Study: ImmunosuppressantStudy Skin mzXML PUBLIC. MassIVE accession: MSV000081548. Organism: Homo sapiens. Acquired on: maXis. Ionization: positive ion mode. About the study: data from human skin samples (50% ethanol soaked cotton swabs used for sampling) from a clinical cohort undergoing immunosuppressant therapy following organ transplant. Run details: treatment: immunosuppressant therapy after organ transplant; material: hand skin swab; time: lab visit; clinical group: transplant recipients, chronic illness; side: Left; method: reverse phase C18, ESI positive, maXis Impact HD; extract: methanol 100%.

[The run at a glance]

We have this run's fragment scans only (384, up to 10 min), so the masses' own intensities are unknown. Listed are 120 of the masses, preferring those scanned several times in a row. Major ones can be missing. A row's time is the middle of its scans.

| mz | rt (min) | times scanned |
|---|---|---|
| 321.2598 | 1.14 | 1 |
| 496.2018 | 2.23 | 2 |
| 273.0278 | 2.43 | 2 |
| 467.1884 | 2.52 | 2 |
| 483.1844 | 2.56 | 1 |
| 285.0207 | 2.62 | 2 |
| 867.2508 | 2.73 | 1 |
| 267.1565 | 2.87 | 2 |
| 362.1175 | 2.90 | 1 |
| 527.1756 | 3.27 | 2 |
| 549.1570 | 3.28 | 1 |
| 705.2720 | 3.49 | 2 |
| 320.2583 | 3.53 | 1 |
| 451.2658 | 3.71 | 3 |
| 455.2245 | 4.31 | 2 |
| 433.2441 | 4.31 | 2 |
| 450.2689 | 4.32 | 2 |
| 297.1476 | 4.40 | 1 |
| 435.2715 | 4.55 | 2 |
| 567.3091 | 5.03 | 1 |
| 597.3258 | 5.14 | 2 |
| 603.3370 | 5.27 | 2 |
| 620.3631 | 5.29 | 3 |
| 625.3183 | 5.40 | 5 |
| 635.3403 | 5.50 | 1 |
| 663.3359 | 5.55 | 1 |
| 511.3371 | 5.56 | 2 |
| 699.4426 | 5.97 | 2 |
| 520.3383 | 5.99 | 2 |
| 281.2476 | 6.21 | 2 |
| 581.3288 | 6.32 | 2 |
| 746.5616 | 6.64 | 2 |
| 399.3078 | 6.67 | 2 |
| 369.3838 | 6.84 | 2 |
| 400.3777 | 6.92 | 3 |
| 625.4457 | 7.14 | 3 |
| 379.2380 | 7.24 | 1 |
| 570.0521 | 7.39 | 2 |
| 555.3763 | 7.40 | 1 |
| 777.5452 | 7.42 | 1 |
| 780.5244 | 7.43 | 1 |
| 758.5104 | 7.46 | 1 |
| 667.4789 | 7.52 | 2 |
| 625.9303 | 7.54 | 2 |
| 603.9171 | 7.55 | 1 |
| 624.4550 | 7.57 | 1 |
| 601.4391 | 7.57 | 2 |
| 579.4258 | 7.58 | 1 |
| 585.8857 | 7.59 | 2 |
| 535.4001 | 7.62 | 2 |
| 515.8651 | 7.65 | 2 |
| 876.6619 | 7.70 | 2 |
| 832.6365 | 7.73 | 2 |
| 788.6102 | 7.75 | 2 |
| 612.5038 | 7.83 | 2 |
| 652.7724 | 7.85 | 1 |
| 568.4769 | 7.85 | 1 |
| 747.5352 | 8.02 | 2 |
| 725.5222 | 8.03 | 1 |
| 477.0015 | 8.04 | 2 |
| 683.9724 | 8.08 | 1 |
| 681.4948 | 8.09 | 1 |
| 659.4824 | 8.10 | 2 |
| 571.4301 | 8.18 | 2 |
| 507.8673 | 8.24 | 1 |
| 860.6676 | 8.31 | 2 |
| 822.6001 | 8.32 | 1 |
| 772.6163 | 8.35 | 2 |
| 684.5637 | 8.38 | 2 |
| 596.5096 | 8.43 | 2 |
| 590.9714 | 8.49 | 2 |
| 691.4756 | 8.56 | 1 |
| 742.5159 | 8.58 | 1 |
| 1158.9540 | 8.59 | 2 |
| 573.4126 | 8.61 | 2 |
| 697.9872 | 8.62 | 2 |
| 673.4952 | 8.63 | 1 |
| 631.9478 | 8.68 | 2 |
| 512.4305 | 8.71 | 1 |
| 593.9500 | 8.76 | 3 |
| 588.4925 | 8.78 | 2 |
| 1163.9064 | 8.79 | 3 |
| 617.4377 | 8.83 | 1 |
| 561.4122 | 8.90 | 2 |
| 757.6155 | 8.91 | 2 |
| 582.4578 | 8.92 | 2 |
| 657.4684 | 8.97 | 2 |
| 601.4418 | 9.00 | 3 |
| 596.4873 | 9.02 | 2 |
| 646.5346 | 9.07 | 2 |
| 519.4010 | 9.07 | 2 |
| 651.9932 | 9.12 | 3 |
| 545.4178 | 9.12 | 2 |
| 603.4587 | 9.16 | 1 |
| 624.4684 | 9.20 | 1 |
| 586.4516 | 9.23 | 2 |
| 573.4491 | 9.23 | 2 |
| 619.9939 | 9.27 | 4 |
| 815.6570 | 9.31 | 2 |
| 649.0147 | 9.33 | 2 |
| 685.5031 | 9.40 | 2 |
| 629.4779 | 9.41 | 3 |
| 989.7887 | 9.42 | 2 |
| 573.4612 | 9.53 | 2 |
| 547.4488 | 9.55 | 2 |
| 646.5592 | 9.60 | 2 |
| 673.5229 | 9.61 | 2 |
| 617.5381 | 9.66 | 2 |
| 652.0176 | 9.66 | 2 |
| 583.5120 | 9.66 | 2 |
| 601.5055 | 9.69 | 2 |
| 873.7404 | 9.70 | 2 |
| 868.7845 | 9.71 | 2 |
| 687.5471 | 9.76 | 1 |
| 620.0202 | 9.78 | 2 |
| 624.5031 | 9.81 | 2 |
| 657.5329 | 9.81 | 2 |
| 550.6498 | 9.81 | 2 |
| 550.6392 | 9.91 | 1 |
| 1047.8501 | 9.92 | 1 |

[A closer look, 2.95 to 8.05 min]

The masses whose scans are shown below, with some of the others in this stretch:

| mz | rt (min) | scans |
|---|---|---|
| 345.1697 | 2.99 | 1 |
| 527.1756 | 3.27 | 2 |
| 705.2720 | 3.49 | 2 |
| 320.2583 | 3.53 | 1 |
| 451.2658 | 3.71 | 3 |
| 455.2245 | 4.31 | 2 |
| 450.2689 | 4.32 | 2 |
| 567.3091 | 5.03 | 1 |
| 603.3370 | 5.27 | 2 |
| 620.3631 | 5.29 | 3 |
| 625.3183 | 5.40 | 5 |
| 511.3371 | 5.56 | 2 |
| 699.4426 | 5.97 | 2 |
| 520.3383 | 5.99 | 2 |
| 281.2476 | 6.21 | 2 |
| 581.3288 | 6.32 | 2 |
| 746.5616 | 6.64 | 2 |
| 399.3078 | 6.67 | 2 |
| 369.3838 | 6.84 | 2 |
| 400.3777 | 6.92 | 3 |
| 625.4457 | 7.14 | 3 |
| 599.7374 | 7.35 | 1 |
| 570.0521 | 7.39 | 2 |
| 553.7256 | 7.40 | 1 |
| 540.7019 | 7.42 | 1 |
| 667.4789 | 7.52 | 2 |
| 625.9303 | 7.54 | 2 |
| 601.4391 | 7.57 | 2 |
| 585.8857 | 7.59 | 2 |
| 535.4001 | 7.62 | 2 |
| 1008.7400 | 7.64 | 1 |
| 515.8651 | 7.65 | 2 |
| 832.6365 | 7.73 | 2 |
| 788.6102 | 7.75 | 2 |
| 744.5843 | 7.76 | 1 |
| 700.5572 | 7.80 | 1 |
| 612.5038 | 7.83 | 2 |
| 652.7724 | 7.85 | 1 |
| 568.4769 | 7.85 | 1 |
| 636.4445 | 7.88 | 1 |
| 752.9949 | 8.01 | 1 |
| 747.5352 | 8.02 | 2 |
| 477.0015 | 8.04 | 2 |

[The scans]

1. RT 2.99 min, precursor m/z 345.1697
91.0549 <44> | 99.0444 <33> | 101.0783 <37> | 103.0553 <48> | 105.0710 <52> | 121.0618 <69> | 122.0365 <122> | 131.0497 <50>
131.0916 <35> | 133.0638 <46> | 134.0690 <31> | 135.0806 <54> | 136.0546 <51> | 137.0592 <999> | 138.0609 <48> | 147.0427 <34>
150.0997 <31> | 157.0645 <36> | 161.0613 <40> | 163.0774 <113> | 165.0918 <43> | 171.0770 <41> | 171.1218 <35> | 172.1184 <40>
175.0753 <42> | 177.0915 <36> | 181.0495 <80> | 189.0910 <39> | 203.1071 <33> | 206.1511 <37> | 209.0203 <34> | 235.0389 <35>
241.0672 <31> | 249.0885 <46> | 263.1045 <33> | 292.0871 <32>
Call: The ion is C20H25O5+. (p = 0.99).
Peaks:
- 181.0495: C9H9O4+
- 175.0753: C11H11O2+
- 165.0918: C10H13O2+
- 137.0592: C8H9O2+
- 135.0806: C9H11O+
- 133.0638: C9H9O+
- 131.0497: C9H7O+
- 122.0365: C7H6O2+•
- 103.0553: C8H7+
- 91.0549: C7H7+

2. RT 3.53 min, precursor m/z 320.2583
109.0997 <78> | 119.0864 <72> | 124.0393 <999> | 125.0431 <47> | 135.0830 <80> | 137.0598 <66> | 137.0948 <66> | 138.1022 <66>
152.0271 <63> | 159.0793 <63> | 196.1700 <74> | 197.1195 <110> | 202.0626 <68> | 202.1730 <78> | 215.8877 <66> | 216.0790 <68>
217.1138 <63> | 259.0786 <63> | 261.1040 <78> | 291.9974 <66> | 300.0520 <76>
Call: The ion is C20H34NO2+. (p = 0.93).
Peaks:
- 196.1700: C12H22NO+
- 137.0598: C8H9O2+
- 124.0393: C6H6NO2+
- 119.0864: C9H11+

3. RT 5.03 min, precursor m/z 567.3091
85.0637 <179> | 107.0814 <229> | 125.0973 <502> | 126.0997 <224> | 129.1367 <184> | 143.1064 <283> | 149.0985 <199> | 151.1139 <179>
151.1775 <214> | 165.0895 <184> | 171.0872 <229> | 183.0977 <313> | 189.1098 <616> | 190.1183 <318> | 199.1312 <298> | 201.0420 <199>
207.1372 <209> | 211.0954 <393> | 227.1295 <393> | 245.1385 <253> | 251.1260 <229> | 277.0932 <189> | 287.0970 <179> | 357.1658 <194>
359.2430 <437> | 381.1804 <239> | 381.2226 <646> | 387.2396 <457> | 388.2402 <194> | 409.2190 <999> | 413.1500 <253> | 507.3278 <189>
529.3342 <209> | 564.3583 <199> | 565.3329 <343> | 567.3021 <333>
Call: Small ions: 171.0872 C6H11N4O2+, 107.0814 C3H11N2O2+.

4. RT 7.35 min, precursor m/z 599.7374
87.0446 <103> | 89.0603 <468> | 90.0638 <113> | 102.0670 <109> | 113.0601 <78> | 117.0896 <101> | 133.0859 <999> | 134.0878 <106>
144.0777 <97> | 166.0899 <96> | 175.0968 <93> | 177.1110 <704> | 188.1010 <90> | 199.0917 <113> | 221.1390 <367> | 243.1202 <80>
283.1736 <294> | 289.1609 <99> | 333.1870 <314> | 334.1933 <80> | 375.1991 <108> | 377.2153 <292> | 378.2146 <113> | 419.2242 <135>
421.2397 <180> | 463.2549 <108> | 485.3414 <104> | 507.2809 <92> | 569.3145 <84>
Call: Small ions: 113.0601 C6H9O2+, 89.0603 C4H9O2+, 87.0446 C4H7O2+. Often a marker: 89.0603 (polyethylene glycol unit); isomers are possible.

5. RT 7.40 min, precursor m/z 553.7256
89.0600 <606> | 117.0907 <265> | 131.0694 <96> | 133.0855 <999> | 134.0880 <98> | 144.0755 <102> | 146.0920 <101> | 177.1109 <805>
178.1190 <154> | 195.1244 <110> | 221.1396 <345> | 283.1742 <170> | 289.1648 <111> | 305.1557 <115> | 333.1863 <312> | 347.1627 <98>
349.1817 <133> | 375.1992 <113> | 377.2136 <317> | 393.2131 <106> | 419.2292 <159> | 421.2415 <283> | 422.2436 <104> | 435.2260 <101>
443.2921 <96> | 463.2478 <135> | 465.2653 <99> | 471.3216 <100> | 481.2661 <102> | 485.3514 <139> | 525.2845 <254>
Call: Small ions: 146.0920 C5H12N3O2+, 89.0600 C4H9O2+. Often a marker: 89.0600 (polyethylene glycol unit); isomers are possible.

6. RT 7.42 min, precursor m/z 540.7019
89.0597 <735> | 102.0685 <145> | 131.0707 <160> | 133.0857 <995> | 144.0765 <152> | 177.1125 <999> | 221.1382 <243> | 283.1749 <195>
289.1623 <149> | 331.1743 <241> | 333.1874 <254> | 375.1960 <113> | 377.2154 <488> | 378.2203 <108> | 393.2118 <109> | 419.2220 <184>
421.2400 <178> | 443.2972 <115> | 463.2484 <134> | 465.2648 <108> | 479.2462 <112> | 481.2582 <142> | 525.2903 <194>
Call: Small ions: 144.0765 C5H10N3O2+, 131.0707 C6H11O3+, 89.0597 C4H9O2+. Often a marker: 89.0597 (polyethylene glycol unit); isomers are possible.

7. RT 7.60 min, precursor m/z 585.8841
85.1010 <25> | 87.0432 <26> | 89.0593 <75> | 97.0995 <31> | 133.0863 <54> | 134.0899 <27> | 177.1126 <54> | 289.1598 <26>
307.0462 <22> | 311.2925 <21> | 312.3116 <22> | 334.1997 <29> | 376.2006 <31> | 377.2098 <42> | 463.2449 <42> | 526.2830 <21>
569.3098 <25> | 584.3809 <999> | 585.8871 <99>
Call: Small ions: 133.0863 C6H13O3+, 89.0593 C4H9O2+.

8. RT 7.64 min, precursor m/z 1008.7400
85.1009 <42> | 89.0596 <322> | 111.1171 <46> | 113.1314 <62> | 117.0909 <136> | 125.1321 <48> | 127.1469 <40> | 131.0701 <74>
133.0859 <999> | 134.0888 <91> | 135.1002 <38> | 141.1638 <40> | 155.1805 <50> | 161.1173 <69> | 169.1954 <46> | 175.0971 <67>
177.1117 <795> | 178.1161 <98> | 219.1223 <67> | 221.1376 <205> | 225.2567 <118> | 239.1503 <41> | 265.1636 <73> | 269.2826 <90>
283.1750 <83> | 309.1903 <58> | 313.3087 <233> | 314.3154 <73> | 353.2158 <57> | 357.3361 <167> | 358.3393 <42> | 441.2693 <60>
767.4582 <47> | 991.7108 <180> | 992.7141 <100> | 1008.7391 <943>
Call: Neutral losses: NH3 to 991.7108. Small ions: 89.0596 C4H9O2+. Often a marker: 89.0596 (polyethylene glycol unit); isomers are possible.

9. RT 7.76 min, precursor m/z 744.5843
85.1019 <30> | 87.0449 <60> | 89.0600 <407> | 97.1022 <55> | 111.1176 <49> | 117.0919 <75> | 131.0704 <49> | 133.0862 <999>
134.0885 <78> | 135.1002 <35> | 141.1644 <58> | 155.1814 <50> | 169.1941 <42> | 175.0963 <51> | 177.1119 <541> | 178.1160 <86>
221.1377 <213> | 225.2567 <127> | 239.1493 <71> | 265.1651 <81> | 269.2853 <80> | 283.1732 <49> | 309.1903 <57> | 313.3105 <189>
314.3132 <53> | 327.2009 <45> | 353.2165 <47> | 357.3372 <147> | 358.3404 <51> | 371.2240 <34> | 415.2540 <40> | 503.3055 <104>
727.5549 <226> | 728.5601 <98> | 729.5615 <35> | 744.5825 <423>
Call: Ion C38H82NO12+, likely [M+NH4]+ of C38H78O12; structure open. (p = 0.97).
Peaks:
- 744.5825: C38H82NO12+ precursor
- 727.5549: C38H79O12+ (NH3 lost)
- 503.3055: C22H47O12+
- 415.2540: C18H39O10+
- 357.3372: C22H45O3+
- 353.2165: C16H33O8+
- 327.2009: C14H31O8+
- 313.3105: C20H41O2+
- 309.1903: C14H29O7+
- 269.2853: C18H37O+
- 265.1651: C12H25O6+
- 239.1493: C10H23O6+
- 225.2567: C16H33+
- 221.1377: C10H21O5+
- 175.0963: C8H15O4+
- 169.1941: C12H25+
- 141.1644: C10H21+
- 133.0862: C6H13O3+
- 131.0704: C6H11O3+
- 117.0919: C6H13O2+
- 111.1176: C8H15+
- 97.1022: C7H13+
- 89.0600: C4H9O2+
- 87.0449: C4H7O2+
Possible structures for C38H78O12 [M+NH4]+ (probability):
- CCCCCCCCCCCCCCCCOCCOCCOCCOCCOCCOCCOCCOCCOCCOCCOCCO 0.43
- other 0.57

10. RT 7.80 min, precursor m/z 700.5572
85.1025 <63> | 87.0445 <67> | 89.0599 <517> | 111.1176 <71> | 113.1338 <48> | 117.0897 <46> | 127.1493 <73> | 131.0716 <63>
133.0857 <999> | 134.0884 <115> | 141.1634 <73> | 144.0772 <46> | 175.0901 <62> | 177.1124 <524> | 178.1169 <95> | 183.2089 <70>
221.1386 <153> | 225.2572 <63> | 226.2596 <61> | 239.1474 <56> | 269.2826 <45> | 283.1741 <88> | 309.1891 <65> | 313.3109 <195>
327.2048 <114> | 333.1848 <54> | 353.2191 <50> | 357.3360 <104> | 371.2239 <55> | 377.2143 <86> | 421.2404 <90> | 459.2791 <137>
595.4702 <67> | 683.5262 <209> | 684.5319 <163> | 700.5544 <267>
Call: Ion C36H78NO11+, likely [M+NH4]+ of C36H74O11; structure open. (p = 0.96). Likely class: Organooxygen compounds.
Peaks:
- 700.5544: C36H78NO11+ precursor
- 683.5262: C36H75O11+ (NH3 lost)
- 459.2791: C20H43O11+
- 357.3360: C22H45O3+
- 327.2048: C17H29NO5+•
- 313.3109: C20H41O2+
- 309.1891: C14H29O7+
- 283.1741: C12H27O7+
- 269.2826: C18H37O+
- 225.2572: C16H33+
- 221.1386: C10H21O5+
- 141.1634: C10H21+
- 133.0857: C6H13O3+
- 111.1176: C8H15+
- 89.0599: C4H9O2+
- 87.0445: C4H7O2+
Possible structures for C36H74O11 [M+NH4]+ (probability):
- CCCCCCCCCCCCCCCCOCCOCCOCCOCCOCCOCCOCCOCCOCCOCCO 0.44
- other 0.56

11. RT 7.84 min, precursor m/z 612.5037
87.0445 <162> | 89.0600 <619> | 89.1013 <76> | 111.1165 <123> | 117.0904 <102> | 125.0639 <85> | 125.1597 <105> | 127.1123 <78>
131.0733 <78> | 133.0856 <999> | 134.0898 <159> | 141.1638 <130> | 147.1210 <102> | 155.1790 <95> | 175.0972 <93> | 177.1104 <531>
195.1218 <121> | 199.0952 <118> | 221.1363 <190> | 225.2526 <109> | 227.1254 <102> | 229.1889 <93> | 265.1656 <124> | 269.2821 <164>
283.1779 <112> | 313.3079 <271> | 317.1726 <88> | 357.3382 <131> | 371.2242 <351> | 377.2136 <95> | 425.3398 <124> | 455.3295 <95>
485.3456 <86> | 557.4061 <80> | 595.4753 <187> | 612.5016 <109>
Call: Ion C32H70NO9+, likely [M+NH4]+ of C32H66O9; structure open. (p = 0.91).
Peaks:
- 612.5016: C32H70NO9+ precursor
- 595.4753: C32H67O9+ (NH3 lost)
- 283.1779: C15H25NO4+•
- 265.1656: C12H25O6+
- 195.1218: C8H19O5+
- 175.0972: C8H15O4+
- 155.1790: C11H23+
- 141.1638: C10H21+
- 127.1123: C8H15O+
- 117.0904: C6H13O2+
- 111.1165: C8H15+
- 87.0445: C4H7O2+
Possible structures for C32H66O9 [M+NH4]+ (probability):
- CCCCCCCCCCCCCCCCOCCOCCOCCOCCOCCOCCOCCOCCO 0.48
- other 0.52

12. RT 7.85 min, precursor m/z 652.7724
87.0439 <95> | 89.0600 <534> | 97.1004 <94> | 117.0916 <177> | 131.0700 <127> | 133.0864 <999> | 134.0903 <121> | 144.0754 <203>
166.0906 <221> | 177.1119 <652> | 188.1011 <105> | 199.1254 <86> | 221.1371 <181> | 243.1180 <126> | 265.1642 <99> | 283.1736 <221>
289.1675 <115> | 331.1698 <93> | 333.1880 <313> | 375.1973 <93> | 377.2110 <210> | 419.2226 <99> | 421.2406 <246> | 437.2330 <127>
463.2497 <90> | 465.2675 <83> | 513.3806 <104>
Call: Small ions: 133.0864 C6H13O3+, 117.0916 C6H13O2+, 97.1004 C7H13+, 89.0600 C4H9O2+, 87.0439 C4H7O2+. Often a marker: 133.0864 (polyethylene glycol unit), 89.0600 (polyethylene glycol unit); isomers are possible.

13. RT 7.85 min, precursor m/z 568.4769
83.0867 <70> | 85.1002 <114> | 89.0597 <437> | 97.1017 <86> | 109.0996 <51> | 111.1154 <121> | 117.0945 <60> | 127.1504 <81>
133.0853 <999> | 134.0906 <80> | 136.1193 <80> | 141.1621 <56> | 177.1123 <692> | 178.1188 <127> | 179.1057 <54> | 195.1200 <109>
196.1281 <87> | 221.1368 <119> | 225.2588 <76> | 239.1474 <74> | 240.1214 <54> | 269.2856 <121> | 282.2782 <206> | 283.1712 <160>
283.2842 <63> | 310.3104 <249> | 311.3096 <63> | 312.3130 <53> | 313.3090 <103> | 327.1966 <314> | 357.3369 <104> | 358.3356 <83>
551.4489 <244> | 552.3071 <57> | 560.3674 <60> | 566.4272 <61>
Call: The ion is C30H66NO8+. (p = 0.99).
Peaks:
- 551.4489: C30H63O8+ (NH3 lost)
- 310.3104: C20H40NO+
- 282.2782: C18H36NO+
- 269.2856: C18H37O+
- 225.2588: C16H33+
- 179.1057: C11H15O2+
- 97.1017: C7H13+
- 85.1002: C6H13+

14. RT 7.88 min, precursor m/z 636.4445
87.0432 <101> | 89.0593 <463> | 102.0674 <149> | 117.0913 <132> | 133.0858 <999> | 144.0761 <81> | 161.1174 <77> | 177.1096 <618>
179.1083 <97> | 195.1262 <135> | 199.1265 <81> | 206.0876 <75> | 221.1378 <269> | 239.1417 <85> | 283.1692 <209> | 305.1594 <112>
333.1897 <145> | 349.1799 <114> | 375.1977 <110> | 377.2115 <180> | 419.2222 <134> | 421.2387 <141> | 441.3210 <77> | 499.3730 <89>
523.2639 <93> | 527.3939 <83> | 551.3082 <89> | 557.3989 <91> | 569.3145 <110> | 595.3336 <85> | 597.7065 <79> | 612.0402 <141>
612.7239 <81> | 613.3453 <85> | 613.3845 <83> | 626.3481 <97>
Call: Small ions: 144.0761 C5H10N3O2+, 117.0913 C6H13O2+, 89.0593 C4H9O2+, 87.0432 C4H7O2+. Often a marker: 89.0593 (polyethylene glycol unit); isomers are possible.

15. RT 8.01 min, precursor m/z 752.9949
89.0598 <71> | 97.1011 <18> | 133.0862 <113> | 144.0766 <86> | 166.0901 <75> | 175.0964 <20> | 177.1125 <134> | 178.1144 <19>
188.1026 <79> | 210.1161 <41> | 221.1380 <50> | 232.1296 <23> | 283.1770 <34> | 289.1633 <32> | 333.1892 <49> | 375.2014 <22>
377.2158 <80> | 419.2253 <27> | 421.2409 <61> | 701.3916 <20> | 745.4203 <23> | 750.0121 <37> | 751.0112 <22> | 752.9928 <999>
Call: Small ions: 144.0766 C5H10N3O2+, 97.1011 C7H13+, 89.0598 C4H9O2+. Often a marker: 89.0598 (polyethylene glycol unit); isomers are possible.

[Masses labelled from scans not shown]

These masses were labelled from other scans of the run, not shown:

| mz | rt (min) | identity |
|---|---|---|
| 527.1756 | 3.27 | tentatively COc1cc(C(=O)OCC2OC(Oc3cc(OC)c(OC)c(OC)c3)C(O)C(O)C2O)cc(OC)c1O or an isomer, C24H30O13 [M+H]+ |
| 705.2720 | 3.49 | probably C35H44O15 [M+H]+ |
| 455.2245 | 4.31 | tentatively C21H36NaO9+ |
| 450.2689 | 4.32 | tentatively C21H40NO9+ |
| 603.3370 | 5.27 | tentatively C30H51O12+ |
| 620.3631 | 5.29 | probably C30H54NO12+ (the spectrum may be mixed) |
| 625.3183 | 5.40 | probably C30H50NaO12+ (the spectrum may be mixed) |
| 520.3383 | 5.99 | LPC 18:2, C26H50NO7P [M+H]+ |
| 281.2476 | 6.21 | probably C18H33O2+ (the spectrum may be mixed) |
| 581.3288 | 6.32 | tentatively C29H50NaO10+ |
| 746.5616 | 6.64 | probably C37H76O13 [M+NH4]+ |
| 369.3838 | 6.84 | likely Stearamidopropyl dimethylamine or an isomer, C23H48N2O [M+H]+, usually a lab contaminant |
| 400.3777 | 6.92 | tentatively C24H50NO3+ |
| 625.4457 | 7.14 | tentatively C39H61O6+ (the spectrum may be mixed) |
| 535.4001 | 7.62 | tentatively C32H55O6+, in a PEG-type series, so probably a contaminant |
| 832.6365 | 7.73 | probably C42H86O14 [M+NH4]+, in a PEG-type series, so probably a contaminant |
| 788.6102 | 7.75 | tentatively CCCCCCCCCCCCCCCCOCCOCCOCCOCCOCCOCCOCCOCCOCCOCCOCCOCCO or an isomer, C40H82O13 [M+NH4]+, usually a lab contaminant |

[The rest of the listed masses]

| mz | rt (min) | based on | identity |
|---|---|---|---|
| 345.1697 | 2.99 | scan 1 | C20H25O5+ |
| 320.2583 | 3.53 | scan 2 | C20H34NO2+ |
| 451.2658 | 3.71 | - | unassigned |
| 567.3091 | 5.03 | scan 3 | unassigned |
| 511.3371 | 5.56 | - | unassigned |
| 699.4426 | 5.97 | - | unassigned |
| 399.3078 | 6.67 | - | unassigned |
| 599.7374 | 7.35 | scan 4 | unassigned |
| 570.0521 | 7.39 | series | likely an ethoxylated polymer, one of a series with steps of C2H4O |
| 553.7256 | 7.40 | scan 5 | unassigned |
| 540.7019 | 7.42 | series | likely an ethoxylated polymer, one of a series with steps of C2H4O |
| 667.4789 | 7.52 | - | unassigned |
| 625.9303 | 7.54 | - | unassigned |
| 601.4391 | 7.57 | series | likely an ethoxylated polymer, one of a series with steps of C2H4O |
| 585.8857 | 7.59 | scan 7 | unassigned |
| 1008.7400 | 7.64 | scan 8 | unassigned |
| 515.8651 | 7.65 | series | likely an ethoxylated polymer, one of a series with steps of C2H4O |
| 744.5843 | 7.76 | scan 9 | probably C38H78O12 [M+NH4]+, in a PEG-type series, so probably a contaminant |
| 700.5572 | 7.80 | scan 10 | probably C36H74O11 [M+NH4]+, in a PEG-type series, so probably a contaminant |
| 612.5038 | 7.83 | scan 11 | probably C32H66O9 [M+NH4]+, in a PEG-type series, so probably a contaminant |
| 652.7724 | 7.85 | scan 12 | unassigned |
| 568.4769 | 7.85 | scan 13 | C30H66NO8+, in a PEG-type series, so probably a contaminant |
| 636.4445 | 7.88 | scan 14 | unassigned |
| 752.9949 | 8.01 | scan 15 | unassigned |
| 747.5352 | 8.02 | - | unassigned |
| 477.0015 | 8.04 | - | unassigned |